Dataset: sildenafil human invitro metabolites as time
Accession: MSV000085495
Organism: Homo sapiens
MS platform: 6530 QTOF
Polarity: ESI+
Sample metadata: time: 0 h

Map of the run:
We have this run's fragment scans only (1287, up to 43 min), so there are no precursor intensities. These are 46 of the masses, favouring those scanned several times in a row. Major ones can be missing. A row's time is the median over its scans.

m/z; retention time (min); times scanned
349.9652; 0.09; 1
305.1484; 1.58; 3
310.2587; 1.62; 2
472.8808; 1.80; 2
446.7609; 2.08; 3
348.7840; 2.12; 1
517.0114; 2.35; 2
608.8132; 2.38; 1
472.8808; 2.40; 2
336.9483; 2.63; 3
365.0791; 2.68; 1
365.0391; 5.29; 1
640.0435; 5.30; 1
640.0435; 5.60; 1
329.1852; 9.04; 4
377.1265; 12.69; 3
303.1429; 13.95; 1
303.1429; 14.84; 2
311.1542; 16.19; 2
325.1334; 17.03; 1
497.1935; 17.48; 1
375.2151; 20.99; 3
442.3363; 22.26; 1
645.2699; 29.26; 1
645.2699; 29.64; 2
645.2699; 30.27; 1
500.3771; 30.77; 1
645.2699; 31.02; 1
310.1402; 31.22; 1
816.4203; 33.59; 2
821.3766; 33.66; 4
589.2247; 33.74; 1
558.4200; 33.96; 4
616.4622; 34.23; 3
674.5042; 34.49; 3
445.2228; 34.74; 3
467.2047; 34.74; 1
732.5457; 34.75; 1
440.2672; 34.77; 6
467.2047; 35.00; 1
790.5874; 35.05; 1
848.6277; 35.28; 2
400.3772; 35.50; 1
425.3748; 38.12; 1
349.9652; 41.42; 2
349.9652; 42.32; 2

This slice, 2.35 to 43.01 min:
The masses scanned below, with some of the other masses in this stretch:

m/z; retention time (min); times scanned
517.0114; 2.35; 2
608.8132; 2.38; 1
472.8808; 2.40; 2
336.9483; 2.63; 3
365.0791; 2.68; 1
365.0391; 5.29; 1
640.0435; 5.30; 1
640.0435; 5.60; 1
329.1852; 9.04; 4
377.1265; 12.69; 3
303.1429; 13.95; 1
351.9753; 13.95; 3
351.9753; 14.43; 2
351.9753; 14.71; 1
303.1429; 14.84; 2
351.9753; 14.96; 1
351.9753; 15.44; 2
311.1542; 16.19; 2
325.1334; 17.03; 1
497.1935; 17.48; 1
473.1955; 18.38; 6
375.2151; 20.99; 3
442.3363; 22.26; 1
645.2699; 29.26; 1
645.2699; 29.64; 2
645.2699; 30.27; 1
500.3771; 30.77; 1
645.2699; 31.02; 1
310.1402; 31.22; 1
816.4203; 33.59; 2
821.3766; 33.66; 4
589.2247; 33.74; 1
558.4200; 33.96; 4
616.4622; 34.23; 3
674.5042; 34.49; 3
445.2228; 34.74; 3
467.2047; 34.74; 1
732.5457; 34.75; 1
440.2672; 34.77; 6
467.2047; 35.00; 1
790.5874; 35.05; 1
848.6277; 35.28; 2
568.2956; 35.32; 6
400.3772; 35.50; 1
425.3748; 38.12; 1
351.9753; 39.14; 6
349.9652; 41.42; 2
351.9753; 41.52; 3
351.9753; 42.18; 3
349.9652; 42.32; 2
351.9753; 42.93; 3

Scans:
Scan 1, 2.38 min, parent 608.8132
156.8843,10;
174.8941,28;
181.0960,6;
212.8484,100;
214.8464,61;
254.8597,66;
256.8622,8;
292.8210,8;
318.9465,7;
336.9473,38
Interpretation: Reads as inorganic or metal-containing ion. (p = 0.65)

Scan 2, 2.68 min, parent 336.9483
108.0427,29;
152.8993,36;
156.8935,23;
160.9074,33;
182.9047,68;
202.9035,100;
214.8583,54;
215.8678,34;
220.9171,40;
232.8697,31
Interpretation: Reads as inorganic or metal-containing ion. (p = 0.65)

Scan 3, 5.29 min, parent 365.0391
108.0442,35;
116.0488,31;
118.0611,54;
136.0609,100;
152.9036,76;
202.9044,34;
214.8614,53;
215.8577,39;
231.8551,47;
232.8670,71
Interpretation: Reads as inorganic or metal-containing ion. (p = 0.65)

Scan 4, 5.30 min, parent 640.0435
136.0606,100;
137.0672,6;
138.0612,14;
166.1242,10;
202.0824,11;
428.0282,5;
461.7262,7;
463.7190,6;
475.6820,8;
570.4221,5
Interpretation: Best ion formula, uncertain: C15H25N5O17P3+. (p = 0.69).
Chance of each structure for C15H24N5O17P3 [M+H]+:
  ADP-ribose 1''-phosphate, Nc1ncnc2c1ncn2C1OC(COP(=O)(O)OP(=O)(O)OCC2OC(OP(=O)(O)O)C(O)C2O)C(O)C1O: 0.10
  ADP-ribose 2'-phosphate, Nc1ncnc2c1ncn2C1OC(COP(=O)(O)OP(=O)(O)OC2OC(CO)C(O)C2O)C(O)C1OP(=O)(O)O: 0.04
  not listed: 0.86
Peaks:
  m/z 136.0606 C4H10NO4+
  m/z 202.0824 C7H12N3O4+

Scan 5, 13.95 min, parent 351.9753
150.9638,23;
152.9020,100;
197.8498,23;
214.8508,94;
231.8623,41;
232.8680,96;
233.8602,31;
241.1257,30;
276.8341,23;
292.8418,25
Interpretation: Reads as inorganic or metal-containing ion. (p = 0.65)

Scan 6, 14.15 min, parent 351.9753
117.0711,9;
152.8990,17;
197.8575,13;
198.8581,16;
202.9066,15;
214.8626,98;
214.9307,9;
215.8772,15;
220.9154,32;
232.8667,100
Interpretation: Reads as inorganic or metal-containing ion. (p = 0.80)

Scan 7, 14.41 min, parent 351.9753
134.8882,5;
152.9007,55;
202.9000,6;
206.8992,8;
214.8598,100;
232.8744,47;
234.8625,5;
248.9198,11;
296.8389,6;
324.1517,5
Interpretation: Reads as inorganic or metal-containing ion. (p = 0.80)

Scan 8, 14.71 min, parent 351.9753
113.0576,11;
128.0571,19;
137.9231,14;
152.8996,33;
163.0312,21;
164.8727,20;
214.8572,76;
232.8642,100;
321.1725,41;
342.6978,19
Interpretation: Reads as inorganic or metal-containing ion. A better scan would help confirm this. (p = 0.72)

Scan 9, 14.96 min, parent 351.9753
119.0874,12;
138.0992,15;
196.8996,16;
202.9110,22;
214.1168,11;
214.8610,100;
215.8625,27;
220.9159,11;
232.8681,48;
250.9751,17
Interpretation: Reads as inorganic or metal-containing ion. (p = 0.65)

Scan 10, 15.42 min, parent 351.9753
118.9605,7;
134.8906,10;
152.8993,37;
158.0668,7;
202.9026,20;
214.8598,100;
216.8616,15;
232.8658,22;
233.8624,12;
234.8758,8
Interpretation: Reads as inorganic or metal-containing ion. (p = 0.80)

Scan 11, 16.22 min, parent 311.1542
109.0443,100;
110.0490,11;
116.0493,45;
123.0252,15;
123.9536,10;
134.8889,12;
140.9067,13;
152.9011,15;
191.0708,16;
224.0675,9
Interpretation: Tentatively N-desmethyl-citalopram, CNCCCC1(c2ccc(F)cc2)OCc2cc(C#N)ccc21 (C19H19FN2O, [M+H]+). (p = 0.62). Likely class: Benzene and substituted derivatives.
Chance of each structure for C19H19FN2O [M+H]+:
  N-desmethyl-citalopram, CNCCCC1(c2ccc(F)cc2)OCc2cc(C#N)ccc21: 0.62
  [C-]#[N+]c1ccc2c(c1)COC2(CCCNC)c1ccc(F)cc1: 0.06
  N#Cc1ccc2c(c1)COC2(CCCCN)c1ccc(F)cc1 (in silico): 0.04
  not listed: 0.28
Peaks:
  m/z 109.0443 C7H6F+
  m/z 116.0493 C8H6N+

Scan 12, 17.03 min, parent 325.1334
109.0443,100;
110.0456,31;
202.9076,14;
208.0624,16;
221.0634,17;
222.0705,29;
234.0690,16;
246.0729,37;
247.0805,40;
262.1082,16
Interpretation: Best ion formula, uncertain: C19H18FN2O2+.

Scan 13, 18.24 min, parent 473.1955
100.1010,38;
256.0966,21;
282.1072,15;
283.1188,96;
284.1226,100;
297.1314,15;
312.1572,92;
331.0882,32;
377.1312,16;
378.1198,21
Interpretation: Best ion formula, uncertain: C22H29N6O4S+. (p = 0.69).
Chance of each structure for C22H28N6O4S [M+H]+:
  CCCc1nc(C)c2c(=O)[nH]c(-c3cc(S(=O)(=O)N4C=CN(C)CC4)ccc3OCC)nn12 (in silico): 0.13
  not listed: 0.87
Peaks:
  m/z 256.0966 C15H14NO3+
  m/z 331.0882 C17H17NO4S+•
  m/z 377.1312 C20H19N5OS+•

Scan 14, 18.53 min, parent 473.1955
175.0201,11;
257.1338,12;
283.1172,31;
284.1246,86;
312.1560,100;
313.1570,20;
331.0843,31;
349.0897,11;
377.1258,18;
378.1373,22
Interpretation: Best ion formula, uncertain: C22H29N6O4S+.

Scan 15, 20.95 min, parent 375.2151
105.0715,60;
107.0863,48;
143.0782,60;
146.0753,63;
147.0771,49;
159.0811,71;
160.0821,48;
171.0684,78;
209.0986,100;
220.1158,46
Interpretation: Composition C22H31O5+; not identified further. A better scan would help confirm this. Much of the strong signal is not assigned to this ion.

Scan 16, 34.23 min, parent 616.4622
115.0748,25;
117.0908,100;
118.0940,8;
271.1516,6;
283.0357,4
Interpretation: [M+NH4]+ of C30H62O11; a weak lead is PPG (10), CC(O)COC(C)COC(C)COC(C)COC(C)COC(C)COC(C)COC(C)COC(C)COC(C)CO or something close to it. (p = 0.57).
Chance of each structure for C30H62O11 [M+NH4]+:
  PPG (10), CC(O)COC(C)COC(C)COC(C)COC(C)COC(C)COC(C)COC(C)COC(C)COC(C)CO: 0.21
  not listed: 0.79
Peaks:
  m/z 115.0748 C6H11O2+
  m/z 117.0908 C6H13O2+

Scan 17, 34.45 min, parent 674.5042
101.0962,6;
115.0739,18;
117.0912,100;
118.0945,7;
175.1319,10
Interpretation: Tentatively PPG (11), CC(O)COC(C)COC(C)COC(C)COC(C)COC(C)COC(C)COC(C)COC(C)COC(C)COC(C)CO (C33H68O12, [M+NH4]+). (p = 0.67).
Chance of each structure for C33H68O12 [M+NH4]+:
  PPG (11), CC(O)COC(C)COC(C)COC(C)COC(C)COC(C)COC(C)COC(C)COC(C)COC(C)COC(C)CO: 0.67
  not listed: 0.33
Peaks:
  m/z 101.0962 C6H13O+
  m/z 117.0912 C6H13O2+
  m/z 175.1319 C9H19O3+

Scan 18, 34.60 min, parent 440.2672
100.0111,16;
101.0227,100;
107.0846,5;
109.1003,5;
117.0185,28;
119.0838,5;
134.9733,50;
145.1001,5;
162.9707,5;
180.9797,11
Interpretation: Tentatively Docusate, CCCCC(CC)COC(=O)CC(C(=O)OCC(CC)CCCC)S(=O)(=O)O (C20H38O7S, [M+NH4]+). (p = 0.62).
Chance of each structure for C20H38O7S [M+NH4]+:
  Docusate, CCCCC(CC)COC(=O)CC(C(=O)OCC(CC)CCCC)S(=O)(=O)O: 0.62
  not listed: 0.38
Peaks:
  m/z 101.0227 C4H5O3+
  m/z 107.0846 C8H11+
  m/z 109.1003 C8H13+
  m/z 117.0185 C4H5O4+
  m/z 180.9797 C4H5O6S+

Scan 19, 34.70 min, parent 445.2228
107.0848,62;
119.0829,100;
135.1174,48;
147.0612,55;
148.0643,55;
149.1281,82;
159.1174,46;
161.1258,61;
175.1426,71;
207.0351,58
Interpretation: Appears at about the same time as scan 18, and the two masses fit one molecule, C20H38O7S, as [M+NH4]+ there and [M+Na]+ here. Going by this scan only: Best ion formula, uncertain: C25H33O7+. A better scan would help confirm this. Much of the strong signal is not assigned to this ion.

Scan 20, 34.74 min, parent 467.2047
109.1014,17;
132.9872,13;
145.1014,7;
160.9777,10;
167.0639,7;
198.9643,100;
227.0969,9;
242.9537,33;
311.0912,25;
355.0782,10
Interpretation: Appears at about the same time as scan 18, and the two masses fit one molecule, C20H38O7S, as [M+NH4]+ there and [M+2Na-H]+ here. Without that clue: Best ion formula, uncertain: C25H32NaO7+. This ion alone may not settle the call. Much of the strong signal is not assigned to this ion.

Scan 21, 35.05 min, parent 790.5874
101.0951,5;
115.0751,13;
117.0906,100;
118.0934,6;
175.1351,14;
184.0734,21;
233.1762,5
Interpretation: Likely CC(O)COC(C)COC(C)COC(C)COC(C)COC(C)COC(C)COC(C)COC(C)COC(C)COC(C)COC(C)COC(C)CO (C39H80O14, [M+NH4]+). (p = 0.70).
Chance of each structure for C39H80O14 [M+NH4]+:
  CC(O)COC(C)COC(C)COC(C)COC(C)COC(C)COC(C)COC(C)COC(C)COC(C)COC(C)COC(C)COC(C)CO: 0.70
  not listed: 0.30
Peaks:
  m/z 101.0951 C6H13O+
  m/z 115.0751 C6H11O2+
  m/z 117.0906 C6H13O2+
  m/z 175.1351 C12H17N+•

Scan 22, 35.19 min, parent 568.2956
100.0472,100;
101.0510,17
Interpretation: Best ion formula, uncertain: C25H46NO13+. This spectrum alone may not be enough to confirm it. Much of the strong signal is not assigned to this ion.

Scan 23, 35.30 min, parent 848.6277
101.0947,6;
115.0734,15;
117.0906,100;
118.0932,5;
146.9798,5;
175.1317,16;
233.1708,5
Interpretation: Likely CC(O)COC(C)COC(C)COC(C)COC(C)COC(C)COC(C)COC(C)COC(C)COC(C)COC(C)COC(C)COC(C)COC(C)CO (C42H86O15, [M+NH4]+). (p = 0.74). Likely class: Organooxygen compounds.
Chance of each structure for C42H86O15 [M+NH4]+:
  CC(O)COC(C)COC(C)COC(C)COC(C)COC(C)COC(C)COC(C)COC(C)COC(C)COC(C)COC(C)COC(C)COC(C)CO: 0.74
  not listed: 0.26
Peaks:
  m/z 117.0906 C6H13O2+

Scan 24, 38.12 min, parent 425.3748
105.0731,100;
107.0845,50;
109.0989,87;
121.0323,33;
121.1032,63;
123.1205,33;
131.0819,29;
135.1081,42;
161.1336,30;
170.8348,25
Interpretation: Best ion formula, uncertain: C30H49O+. A better scan would help confirm this. Much of the strong signal is not assigned to this ion.

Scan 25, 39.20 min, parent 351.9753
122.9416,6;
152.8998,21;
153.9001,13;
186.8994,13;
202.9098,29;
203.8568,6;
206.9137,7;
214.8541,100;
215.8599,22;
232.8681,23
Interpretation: Reads as inorganic or metal-containing ion. (p = 0.80)

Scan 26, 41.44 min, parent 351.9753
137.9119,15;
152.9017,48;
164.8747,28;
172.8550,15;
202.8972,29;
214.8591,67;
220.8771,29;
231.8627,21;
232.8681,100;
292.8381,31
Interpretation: Reads as inorganic or metal-containing ion. (p = 0.65)

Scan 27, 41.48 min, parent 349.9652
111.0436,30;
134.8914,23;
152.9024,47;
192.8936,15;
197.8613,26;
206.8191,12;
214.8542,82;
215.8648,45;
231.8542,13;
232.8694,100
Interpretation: Reads as inorganic or metal-containing ion. (p = 0.65)

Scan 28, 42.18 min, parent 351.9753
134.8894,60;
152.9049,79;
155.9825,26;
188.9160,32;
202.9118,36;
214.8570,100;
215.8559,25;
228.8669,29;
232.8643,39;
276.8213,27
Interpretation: Reads as inorganic or metal-containing ion. (p = 0.65)

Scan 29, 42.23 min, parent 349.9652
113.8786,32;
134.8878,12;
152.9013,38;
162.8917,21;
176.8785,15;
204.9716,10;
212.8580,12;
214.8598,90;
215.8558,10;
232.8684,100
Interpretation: Reads as inorganic or metal-containing ion. (p = 0.80)

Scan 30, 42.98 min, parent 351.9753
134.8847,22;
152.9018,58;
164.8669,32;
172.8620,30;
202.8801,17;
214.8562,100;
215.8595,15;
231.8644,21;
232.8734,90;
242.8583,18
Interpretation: Reads as inorganic or metal-containing ion. (p = 0.65)

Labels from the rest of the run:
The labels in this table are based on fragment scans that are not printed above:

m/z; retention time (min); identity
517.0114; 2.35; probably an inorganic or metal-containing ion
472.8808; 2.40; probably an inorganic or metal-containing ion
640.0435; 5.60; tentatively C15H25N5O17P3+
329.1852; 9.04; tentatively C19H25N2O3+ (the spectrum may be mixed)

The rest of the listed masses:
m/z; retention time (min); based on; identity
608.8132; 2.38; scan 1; probably an inorganic or metal-containing ion
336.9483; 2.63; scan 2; probably an inorganic or metal-containing ion
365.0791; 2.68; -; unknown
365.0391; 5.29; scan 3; probably an inorganic or metal-containing ion
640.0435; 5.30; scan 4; tentatively C15H25N5O17P3+
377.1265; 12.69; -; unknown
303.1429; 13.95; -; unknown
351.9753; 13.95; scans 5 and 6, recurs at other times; probably an inorganic or metal-containing ion (perhaps background, or a peak's tail)
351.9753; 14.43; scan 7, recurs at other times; probably an inorganic or metal-containing ion (perhaps background, or a peak's tail)
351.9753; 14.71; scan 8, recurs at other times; probably an inorganic or metal-containing ion (perhaps background, or a peak's tail)
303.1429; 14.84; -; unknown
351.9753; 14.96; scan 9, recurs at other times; probably an inorganic or metal-containing ion (perhaps background, or a peak's tail)
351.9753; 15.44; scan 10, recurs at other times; probably an inorganic or metal-containing ion (perhaps background, or a peak's tail)
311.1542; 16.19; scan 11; tentatively N-desmethyl-citalopram, C19H19FN2O [M+H]+
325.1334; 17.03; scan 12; tentatively C19H18FN2O2+
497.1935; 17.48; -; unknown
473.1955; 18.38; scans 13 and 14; tentatively C22H29N6O4S+
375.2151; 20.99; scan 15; probably C22H31O5+ (the spectrum may be mixed)
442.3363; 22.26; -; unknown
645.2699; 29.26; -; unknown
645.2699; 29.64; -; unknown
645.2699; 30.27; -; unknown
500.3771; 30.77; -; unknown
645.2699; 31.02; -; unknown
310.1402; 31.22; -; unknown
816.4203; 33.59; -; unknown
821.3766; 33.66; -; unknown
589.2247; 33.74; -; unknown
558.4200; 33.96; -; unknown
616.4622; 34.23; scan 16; tentatively PPG (10) or an isomer, C30H62O11 [M+NH4]+, usually a lab contaminant
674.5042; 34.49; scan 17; tentatively PPG (11), C33H68O12 [M+NH4]+, usually a lab contaminant
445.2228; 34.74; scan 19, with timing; tentatively C25H33O7+ (the spectrum may be mixed), though it may just be [M+Na]+ of the molecule that gives 440.2672 (tentatively Docusate), usually a lab contaminant
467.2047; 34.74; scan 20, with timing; tentatively C25H32NaO7+ (the spectrum may be mixed), though it may just be [M+2Na-H]+ of the molecule that gives 440.2672 (tentatively Docusate), usually a lab contaminant
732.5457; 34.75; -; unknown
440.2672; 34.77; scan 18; tentatively Docusate, C20H38O7S [M+NH4]+, usually a lab contaminant
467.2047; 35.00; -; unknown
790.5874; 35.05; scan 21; likely CC(O)COC(C)COC(C)COC(C)COC(C)COC(C)COC(C)COC(C)COC(C)COC(C)COC(C)COC(C)COC(C)CO, C39H80O14 [M+NH4]+, usually a lab contaminant
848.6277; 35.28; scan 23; likely CC(O)COC(C)COC(C)COC(C)COC(C)COC(C)COC(C)COC(C)COC(C)COC(C)COC(C)COC(C)COC(C)COC(C)CO, C42H86O15 [M+NH4]+, usually a lab contaminant
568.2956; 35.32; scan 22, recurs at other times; tentatively C25H46NO13+ (the spectrum may be mixed) (perhaps background, or a peak's tail)
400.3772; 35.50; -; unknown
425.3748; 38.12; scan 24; tentatively C30H49O+ (the spectrum may be mixed)
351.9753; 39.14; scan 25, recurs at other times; probably an inorganic or metal-containing ion (perhaps background, or a peak's tail)
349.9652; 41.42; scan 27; probably an inorganic or metal-containing ion
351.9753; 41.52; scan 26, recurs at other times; probably an inorganic or metal-containing ion (perhaps background, or a peak's tail)
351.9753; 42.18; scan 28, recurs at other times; probably an inorganic or metal-containing ion (perhaps background, or a peak's tail)
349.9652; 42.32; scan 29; probably an inorganic or metal-containing ion
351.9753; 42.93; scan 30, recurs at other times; probably an inorganic or metal-containing ion (perhaps background, or a peak's tail)